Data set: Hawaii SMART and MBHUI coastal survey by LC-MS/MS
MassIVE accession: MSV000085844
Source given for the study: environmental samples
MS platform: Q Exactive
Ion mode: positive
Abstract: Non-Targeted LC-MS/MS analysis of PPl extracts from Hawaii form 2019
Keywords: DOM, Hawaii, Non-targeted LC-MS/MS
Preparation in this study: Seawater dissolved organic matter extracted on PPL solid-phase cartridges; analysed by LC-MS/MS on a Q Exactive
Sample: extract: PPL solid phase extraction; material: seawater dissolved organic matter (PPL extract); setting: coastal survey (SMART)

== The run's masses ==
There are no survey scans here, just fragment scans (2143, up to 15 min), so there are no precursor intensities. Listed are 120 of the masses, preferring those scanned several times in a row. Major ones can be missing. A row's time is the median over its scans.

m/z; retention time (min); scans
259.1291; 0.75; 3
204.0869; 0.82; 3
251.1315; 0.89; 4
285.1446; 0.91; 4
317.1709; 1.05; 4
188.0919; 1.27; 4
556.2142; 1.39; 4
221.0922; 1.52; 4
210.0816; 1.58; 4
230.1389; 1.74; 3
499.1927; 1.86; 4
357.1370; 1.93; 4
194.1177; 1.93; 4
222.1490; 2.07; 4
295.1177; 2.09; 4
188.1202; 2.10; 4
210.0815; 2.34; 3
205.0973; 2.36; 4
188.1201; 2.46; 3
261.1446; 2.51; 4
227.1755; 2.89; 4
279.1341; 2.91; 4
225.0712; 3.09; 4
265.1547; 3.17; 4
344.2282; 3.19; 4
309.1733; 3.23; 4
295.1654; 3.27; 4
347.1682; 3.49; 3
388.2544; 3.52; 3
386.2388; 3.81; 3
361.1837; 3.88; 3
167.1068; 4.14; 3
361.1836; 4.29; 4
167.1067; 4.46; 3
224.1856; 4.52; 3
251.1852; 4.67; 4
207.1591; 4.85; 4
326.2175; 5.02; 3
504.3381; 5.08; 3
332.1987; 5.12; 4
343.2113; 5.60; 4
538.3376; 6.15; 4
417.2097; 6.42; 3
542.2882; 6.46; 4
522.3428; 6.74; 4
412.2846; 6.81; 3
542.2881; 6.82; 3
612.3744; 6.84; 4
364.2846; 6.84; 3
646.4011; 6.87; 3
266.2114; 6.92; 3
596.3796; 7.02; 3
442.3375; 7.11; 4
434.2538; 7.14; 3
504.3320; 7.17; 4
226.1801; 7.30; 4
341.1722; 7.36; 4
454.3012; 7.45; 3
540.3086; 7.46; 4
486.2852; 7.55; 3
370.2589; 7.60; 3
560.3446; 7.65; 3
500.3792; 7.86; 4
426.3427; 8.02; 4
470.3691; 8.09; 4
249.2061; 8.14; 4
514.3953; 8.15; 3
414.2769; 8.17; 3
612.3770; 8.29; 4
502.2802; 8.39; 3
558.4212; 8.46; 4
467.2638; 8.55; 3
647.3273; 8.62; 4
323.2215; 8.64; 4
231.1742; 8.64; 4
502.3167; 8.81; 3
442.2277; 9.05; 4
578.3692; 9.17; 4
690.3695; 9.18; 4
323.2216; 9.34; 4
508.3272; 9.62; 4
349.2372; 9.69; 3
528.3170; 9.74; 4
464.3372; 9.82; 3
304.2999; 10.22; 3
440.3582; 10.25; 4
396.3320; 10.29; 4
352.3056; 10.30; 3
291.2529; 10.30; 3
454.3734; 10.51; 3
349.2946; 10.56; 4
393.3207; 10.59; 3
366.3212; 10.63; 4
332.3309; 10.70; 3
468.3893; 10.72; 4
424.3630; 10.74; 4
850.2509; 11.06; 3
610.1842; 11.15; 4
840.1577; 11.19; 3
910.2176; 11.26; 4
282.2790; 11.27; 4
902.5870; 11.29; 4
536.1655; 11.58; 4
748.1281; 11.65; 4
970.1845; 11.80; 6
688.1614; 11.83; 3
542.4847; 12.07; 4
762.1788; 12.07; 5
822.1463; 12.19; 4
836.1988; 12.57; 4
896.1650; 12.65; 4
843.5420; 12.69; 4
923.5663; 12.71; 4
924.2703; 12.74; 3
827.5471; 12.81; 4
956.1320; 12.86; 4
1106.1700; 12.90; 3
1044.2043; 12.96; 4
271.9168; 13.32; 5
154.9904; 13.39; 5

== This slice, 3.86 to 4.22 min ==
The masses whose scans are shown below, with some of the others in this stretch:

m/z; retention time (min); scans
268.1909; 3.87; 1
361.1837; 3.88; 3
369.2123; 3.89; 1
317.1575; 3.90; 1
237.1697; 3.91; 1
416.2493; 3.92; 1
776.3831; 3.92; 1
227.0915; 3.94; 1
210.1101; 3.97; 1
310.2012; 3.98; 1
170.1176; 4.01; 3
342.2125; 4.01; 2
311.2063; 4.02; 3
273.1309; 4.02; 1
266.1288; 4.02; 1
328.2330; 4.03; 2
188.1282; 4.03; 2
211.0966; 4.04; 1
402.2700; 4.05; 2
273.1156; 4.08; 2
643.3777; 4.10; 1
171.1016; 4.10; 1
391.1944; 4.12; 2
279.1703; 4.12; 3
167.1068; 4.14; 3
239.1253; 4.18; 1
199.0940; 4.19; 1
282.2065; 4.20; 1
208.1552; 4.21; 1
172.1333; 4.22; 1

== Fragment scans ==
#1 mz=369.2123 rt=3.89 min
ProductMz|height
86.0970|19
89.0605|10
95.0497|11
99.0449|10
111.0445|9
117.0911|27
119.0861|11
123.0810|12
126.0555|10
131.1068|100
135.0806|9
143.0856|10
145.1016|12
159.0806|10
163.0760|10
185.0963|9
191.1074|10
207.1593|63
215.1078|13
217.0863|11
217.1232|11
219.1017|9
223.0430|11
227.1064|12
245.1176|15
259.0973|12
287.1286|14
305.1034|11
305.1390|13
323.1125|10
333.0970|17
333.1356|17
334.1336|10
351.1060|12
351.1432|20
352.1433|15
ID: Losses from the precursor: C6H10O5 to 207.1593. Fragments with one fitting formula: 145.1016 C11H13+, 143.0856 C11H11+, 135.0806 C9H11O+, 131.1068 C7H15O2+, 126.0555 C6H8NO2+, 123.0810 C8H11O+, 119.0861 C9H11+, 117.0911 C6H13O2+, 111.0445 C6H7O2+, 95.0497 C6H7O+, 86.0970 C5H12N+. Possible markers: 86.0970 (leucine or isoleucine immonium).

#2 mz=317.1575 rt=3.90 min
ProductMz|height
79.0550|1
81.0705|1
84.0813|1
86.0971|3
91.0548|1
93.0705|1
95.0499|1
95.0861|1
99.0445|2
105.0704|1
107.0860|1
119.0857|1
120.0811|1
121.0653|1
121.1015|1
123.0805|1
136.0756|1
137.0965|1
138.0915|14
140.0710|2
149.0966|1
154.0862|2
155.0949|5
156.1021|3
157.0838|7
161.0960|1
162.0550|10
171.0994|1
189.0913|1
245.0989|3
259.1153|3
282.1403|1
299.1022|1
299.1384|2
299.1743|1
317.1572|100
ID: Fragments with one fitting formula: 156.1021 C8H14NO2+, 154.0862 C8H12NO2+, 149.0966 C10H13O+, 140.0710 C7H10NO2+, 138.0915 C8H12NO+, 137.0965 C9H13O+, 136.0756 C8H10NO+, 123.0805 C8H11O+, 121.1015 C9H13+, 121.0653 C8H9O+, 120.0811 C8H10N+, 119.0857 C9H11+, 107.0860 C8H11+, 105.0704 C8H9+, 99.0445 C5H7O2+, 95.0861 C7H11+, 93.0705 C7H9+, 91.0548 C7H7+, 84.0813 C5H10N+, 81.0705 C6H9+.

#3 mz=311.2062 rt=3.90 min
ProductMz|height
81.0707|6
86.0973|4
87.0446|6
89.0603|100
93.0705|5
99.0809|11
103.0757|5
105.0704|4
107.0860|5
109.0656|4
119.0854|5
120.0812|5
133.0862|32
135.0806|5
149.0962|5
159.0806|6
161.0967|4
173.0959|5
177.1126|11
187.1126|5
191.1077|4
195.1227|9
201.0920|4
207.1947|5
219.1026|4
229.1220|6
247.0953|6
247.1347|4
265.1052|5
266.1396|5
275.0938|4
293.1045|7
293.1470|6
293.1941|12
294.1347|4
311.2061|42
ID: C14H31O7+; most likely C14H30O7 as [M+H]+. No structure assigned. Class: Organooxygen compounds. A better scan would help confirm this.
Assigned peaks:
- 311.2061 C14H31O7+ (precursor)
- 195.1227 C8H19O5+
- 177.1126 C8H17O4+
- 159.0806 C11H11O+
- 149.0962 C10H13O+
- 135.0806 C9H11O+
- 133.0862 C6H13O3+
- 119.0854 C9H11+
- 109.0656 C7H9O+
- 107.0860 C8H11+
- 105.0704 C8H9+
- 103.0757 C5H11O2+
- 99.0809 C6H11O+
- 93.0705 C7H9+
- 89.0603 C4H9O2+
- 87.0446 C4H7O2+
- 81.0707 C6H9+

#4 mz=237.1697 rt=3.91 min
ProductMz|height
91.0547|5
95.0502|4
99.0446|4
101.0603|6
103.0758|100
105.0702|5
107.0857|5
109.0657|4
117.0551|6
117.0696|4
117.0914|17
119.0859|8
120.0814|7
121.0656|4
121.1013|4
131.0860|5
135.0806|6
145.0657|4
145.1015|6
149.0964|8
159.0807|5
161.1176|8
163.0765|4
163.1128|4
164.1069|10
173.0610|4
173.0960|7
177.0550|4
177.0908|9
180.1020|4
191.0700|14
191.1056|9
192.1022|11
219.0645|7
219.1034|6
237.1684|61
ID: Fragments with one fitting formula: 161.1176 C8H17O3+, 120.0814 C8H10N+, 117.0914 C6H13O2+, 103.0758 C5H11O2+. Candidate ion formulas, none certain: C11H25O5+, score 0.41.

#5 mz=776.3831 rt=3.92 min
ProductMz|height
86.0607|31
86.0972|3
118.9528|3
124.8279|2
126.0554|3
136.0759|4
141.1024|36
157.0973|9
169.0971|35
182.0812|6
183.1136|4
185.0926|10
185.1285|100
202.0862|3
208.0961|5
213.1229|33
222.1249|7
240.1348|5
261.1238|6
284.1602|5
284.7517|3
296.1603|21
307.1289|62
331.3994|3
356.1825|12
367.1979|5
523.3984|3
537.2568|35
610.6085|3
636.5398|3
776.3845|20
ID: Fragments with one fitting formula: 169.0971 C8H13N2O2+, 157.0973 C7H13N2O2+, 141.1024 C7H13N2O+, 86.0607 C4H8NO+.

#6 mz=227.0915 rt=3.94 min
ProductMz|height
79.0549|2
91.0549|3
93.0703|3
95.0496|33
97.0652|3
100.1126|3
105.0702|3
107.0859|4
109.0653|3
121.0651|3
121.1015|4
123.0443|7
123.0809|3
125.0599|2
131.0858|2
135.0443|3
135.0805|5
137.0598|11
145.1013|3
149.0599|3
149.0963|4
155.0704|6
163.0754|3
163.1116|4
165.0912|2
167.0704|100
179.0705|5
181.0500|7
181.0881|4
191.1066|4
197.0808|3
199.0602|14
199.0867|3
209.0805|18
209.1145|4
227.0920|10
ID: C11H15O5+; most likely C11H14O5 as [M+H]+. No structure assigned.
Assigned peaks:
- 227.0920 C11H15O5+ (precursor)
- 209.0805 C11H13O4+ (H2O lost)
- 199.0602 C9H11O5+ (C2H4 lost)
- 181.0500 C9H9O4+ (C2H6O lost)
- 179.0705 C10H11O3+ (CH4O2 lost)
- 167.0704 C9H11O3+ (C2H4O2 lost)
- 155.0704 C8H11O3+ (C3H4O2 lost)
- 137.0598 C8H9O2+ (C3H6O3 lost)
- 135.0805 C9H11O+ (C2H4O4 lost)
- 123.0443 C7H7O2+
- 121.1015 C9H13+
- 95.0496 C6H7O+

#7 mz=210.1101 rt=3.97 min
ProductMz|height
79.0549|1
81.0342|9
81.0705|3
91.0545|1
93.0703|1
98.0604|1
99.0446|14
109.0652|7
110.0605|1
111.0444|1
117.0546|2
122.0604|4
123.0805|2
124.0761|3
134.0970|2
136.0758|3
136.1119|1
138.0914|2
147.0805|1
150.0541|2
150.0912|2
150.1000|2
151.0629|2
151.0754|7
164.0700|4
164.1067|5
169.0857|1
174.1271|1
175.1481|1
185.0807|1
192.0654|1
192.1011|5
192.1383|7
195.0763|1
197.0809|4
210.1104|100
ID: C9H17NNaO3+; most likely C9H17NO3 as [M+Na]+. No structure assigned. Class: Fatty Acyls. Another ion of the same compound would help confirm this.
Assigned peaks:
- 210.1104 C9H17NNaO3+ (precursor)
- 169.0857 C9H13O3+
- 151.0754 C9H11O2+
- 150.0912 C9H12NO+
- 138.0914 C8H12NO+
- 136.1119 C9H14N+
- 136.0758 C8H10NO+
- 134.0970 C9H12N+
- 124.0761 C7H10NO+
- 123.0805 C8H11O+
- 122.0604 C7H8NO+
- 117.0546 C5H9O3+ (C4H8NNa lost)
- 111.0444 C6H7O2+
- 110.0605 C6H8NO+
- 109.0652 C7H9O+
- 99.0446 C5H7O2+
- 98.0604 C5H8NO+
- 93.0703 C7H9+
- 91.0545 C7H7+
- 81.0705 C6H9+
- 81.0342 C5H5O+
- 79.0549 C6H7+

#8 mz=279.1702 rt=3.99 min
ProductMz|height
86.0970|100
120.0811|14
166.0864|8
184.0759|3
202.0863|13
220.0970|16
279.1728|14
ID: C15H23N2O3+; most likely C15H22N2O3 as [M+H]+. No structure assigned. Class: Carboxylic acids and derivatives.
Assigned peaks:
- 279.1728 C15H23N2O3+ (precursor)
- 220.0970 C12H14NO3+ (C3H9N lost)
- 202.0863 C12H12NO2+
- 166.0864 C9H12NO2+
- 120.0811 C8H10N+
- 86.0970 C5H12N+

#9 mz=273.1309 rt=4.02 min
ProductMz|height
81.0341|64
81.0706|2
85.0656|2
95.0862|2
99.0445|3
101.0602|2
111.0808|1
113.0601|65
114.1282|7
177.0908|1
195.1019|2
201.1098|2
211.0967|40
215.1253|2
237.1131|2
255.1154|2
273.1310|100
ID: Ion formula probably C11H22NaO6+.
Assigned peaks:
- 273.1310 C11H22NaO6+ (precursor)
- 113.0601 C6H9O2+
- 99.0445 C5H7O2+
- 81.0341 C5H5O+

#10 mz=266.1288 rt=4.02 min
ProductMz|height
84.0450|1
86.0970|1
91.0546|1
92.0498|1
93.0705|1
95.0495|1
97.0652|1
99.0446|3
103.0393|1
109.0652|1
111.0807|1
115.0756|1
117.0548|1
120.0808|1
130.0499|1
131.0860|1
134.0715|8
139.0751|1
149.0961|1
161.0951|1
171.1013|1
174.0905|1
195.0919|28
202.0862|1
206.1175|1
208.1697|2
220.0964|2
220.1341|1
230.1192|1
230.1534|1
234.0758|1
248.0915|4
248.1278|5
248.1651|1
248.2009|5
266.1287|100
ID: Ion formula probably C16H16N3O+. The call may need more than this one scan.
Assigned peaks:
- 266.1287 C16H16N3O+ (precursor)
- 195.0919 C13H11N2+ (C3H5NO lost)
- 134.0715 C7H8N3+

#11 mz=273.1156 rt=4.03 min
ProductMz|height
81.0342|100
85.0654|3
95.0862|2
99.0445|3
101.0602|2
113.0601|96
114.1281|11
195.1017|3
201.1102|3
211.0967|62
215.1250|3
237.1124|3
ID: Fragments with one fitting formula: 113.0601 C6H9O2+.

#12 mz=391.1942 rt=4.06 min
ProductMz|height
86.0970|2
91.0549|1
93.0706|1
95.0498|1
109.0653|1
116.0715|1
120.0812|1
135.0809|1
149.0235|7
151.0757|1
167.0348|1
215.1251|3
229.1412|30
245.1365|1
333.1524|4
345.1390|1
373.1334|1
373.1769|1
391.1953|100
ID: C16H32NaO9+; most likely C16H32O9 as [M+Na]+. No structure assigned.
Assigned peaks:
- 391.1953 C16H32NaO9+ (precursor)
- 333.1524 C13H26NaO8+ (C3H6O lost)
- 229.1412 C10H22NaO4+
- 215.1251 C9H20NaO4+
- 149.0235 C8H5O3+

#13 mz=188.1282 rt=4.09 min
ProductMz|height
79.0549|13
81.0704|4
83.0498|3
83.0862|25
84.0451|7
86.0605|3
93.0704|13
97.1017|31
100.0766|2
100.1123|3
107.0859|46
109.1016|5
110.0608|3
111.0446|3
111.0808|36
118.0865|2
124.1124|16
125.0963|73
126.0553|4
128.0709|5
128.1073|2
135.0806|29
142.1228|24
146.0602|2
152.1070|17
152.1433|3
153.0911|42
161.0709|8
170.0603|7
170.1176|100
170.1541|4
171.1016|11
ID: Comes out with scan 7, and the two masses fit one molecule, C9H17NO3, as [M+Na]+ there and [M+H]+ here. Tentatively 9-amino-9-oxononanoic acid, NC(=O)CCCCCCCC(=O)O (C9H17NO3, [M+H]+). Class: Fatty Acyls.
Chance of each structure for C9H17NO3 [M+H]+:
- 9-amino-9-oxononanoic acid, NC(=O)CCCCCCCC(=O)O, p=0.52
- 8-amino-7-oxononanoic acid, CC(N)C(=O)CCCCCC(=O)O, p=0.07
- 8-amino-2-methyl-8-oxooctanoic acid, CC(CCCCCC(N)=O)C(=O)O, p=0.05
- other, p=0.36
Assigned peaks:
- 171.1016 C9H15O3+ (NH3 lost)
- 170.1176 C9H16NO2+ (H2O lost)
- 153.0911 C9H13O2+ (H2O + NH3 lost)
- 152.1070 C9H14NO+ (2 H2O lost)
- 142.1228 C8H16NO+ (CH2O2 lost)
- 135.0806 C9H11O+ (2 H2O + NH3 lost)
- 128.0709 C6H10NO2+ (C3H8O lost)
- 126.0553 C6H8NO2+
- 125.0963 C8H13O+ (CH5NO2 lost)
- 124.1124 C8H14N+ (CH2O2 + H2O lost)
- 111.0808 C7H11O+ (C2H7NO2 lost)
- 109.1016 C8H13+ (CH5NO3 lost)
- 107.0859 C8H11+
- 97.1017 C7H13+ (C2H5NO3 lost)
- 93.0704 C7H9+
- 84.0451 C4H6NO+
- 83.0862 C6H11+
- 79.0549 C6H7+

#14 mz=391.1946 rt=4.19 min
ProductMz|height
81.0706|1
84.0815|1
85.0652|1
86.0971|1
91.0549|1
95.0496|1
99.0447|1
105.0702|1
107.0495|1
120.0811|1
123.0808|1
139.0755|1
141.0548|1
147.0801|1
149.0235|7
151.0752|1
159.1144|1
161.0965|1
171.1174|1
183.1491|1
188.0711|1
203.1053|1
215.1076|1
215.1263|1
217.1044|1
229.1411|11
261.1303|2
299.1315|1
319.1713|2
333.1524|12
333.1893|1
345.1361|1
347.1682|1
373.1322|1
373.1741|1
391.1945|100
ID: Losses from the precursor: C6H10O5 to 229.1411. Fragments with one fitting formula: 171.1174 C13H15+, 123.0808 C8H11O+, 120.0811 C8H10N+, 107.0495 C7H7O+, 105.0702 C8H9+, 99.0447 C5H7O2+, 95.0496 C6H7O+, 91.0549 C7H7+, 86.0971 C5H12N+.

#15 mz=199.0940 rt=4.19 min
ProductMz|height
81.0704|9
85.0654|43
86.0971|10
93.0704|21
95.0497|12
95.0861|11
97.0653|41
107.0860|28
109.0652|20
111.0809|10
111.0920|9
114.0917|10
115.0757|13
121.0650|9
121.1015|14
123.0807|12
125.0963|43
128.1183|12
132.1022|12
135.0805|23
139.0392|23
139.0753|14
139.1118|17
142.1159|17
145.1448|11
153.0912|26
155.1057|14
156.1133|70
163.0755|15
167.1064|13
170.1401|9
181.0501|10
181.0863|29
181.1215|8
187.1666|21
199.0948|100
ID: Ion formula probably C6H11N6O2+. A better scan would help confirm this. Much of the strong signal is not assigned to this ion.

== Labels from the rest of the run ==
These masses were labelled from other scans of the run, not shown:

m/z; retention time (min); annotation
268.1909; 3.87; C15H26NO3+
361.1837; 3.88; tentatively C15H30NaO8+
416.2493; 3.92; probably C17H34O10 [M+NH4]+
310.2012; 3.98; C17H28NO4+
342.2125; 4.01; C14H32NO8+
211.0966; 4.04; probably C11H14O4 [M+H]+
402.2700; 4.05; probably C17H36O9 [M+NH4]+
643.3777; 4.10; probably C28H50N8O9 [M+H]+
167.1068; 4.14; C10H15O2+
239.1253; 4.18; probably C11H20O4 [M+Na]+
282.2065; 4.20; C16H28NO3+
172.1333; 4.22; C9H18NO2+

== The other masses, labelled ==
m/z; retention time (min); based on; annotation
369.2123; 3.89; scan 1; unknown
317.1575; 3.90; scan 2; unknown
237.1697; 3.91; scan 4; unknown
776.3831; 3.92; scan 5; unknown
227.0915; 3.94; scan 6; probably C11H14O5 [M+H]+
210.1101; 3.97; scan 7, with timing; probably [M+Na]+ of the molecule that gives 188.1282 (tentatively 9-amino-9-oxononanoic acid)
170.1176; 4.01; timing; probably [M+H-H2O]+ of the molecule that gives 188.1282 (tentatively 9-amino-9-oxononanoic acid)
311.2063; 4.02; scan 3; probably C14H30O7 [M+H]+, in a PEG-type series, so probably a contaminant
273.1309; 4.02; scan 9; tentatively C11H22NaO6+
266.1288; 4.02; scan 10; tentatively C16H16N3O+
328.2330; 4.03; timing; probably [M+NH4]+ of the molecule that gives 311.2063 (C14H30O7), in a PEG-type series, so probably a contaminant
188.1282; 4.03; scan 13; tentatively 9-amino-9-oxononanoic acid, C9H17NO3 [M+H]+
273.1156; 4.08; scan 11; unknown
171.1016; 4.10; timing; probably [M+H-NH3]+ of the molecule that gives 188.1282 (tentatively 9-amino-9-oxononanoic acid)
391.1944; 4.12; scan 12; probably C16H32O9 [M+Na]+
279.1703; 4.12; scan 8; probably C15H22N2O3 [M+H]+
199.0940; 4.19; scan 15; tentatively C6H11N6O2+ (the spectrum may be mixed)
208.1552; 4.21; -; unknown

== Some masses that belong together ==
- At 4.02 min, 2 masses probably come from one molecule, C14H30O7, in a PEG-type series, so probably a contaminant: 311.2063 [M+H]+ and 328.2330 [M+NH4]+.
- At 4.03 min, 4 masses probably come from one molecule, tentatively 9-amino-9-oxononanoic acid (C9H17NO3): 188.1282 [M+H]+, 210.1101 [M+Na]+, 170.1176 [M+H-H2O]+ and 171.1016 [M+H-NH3]+.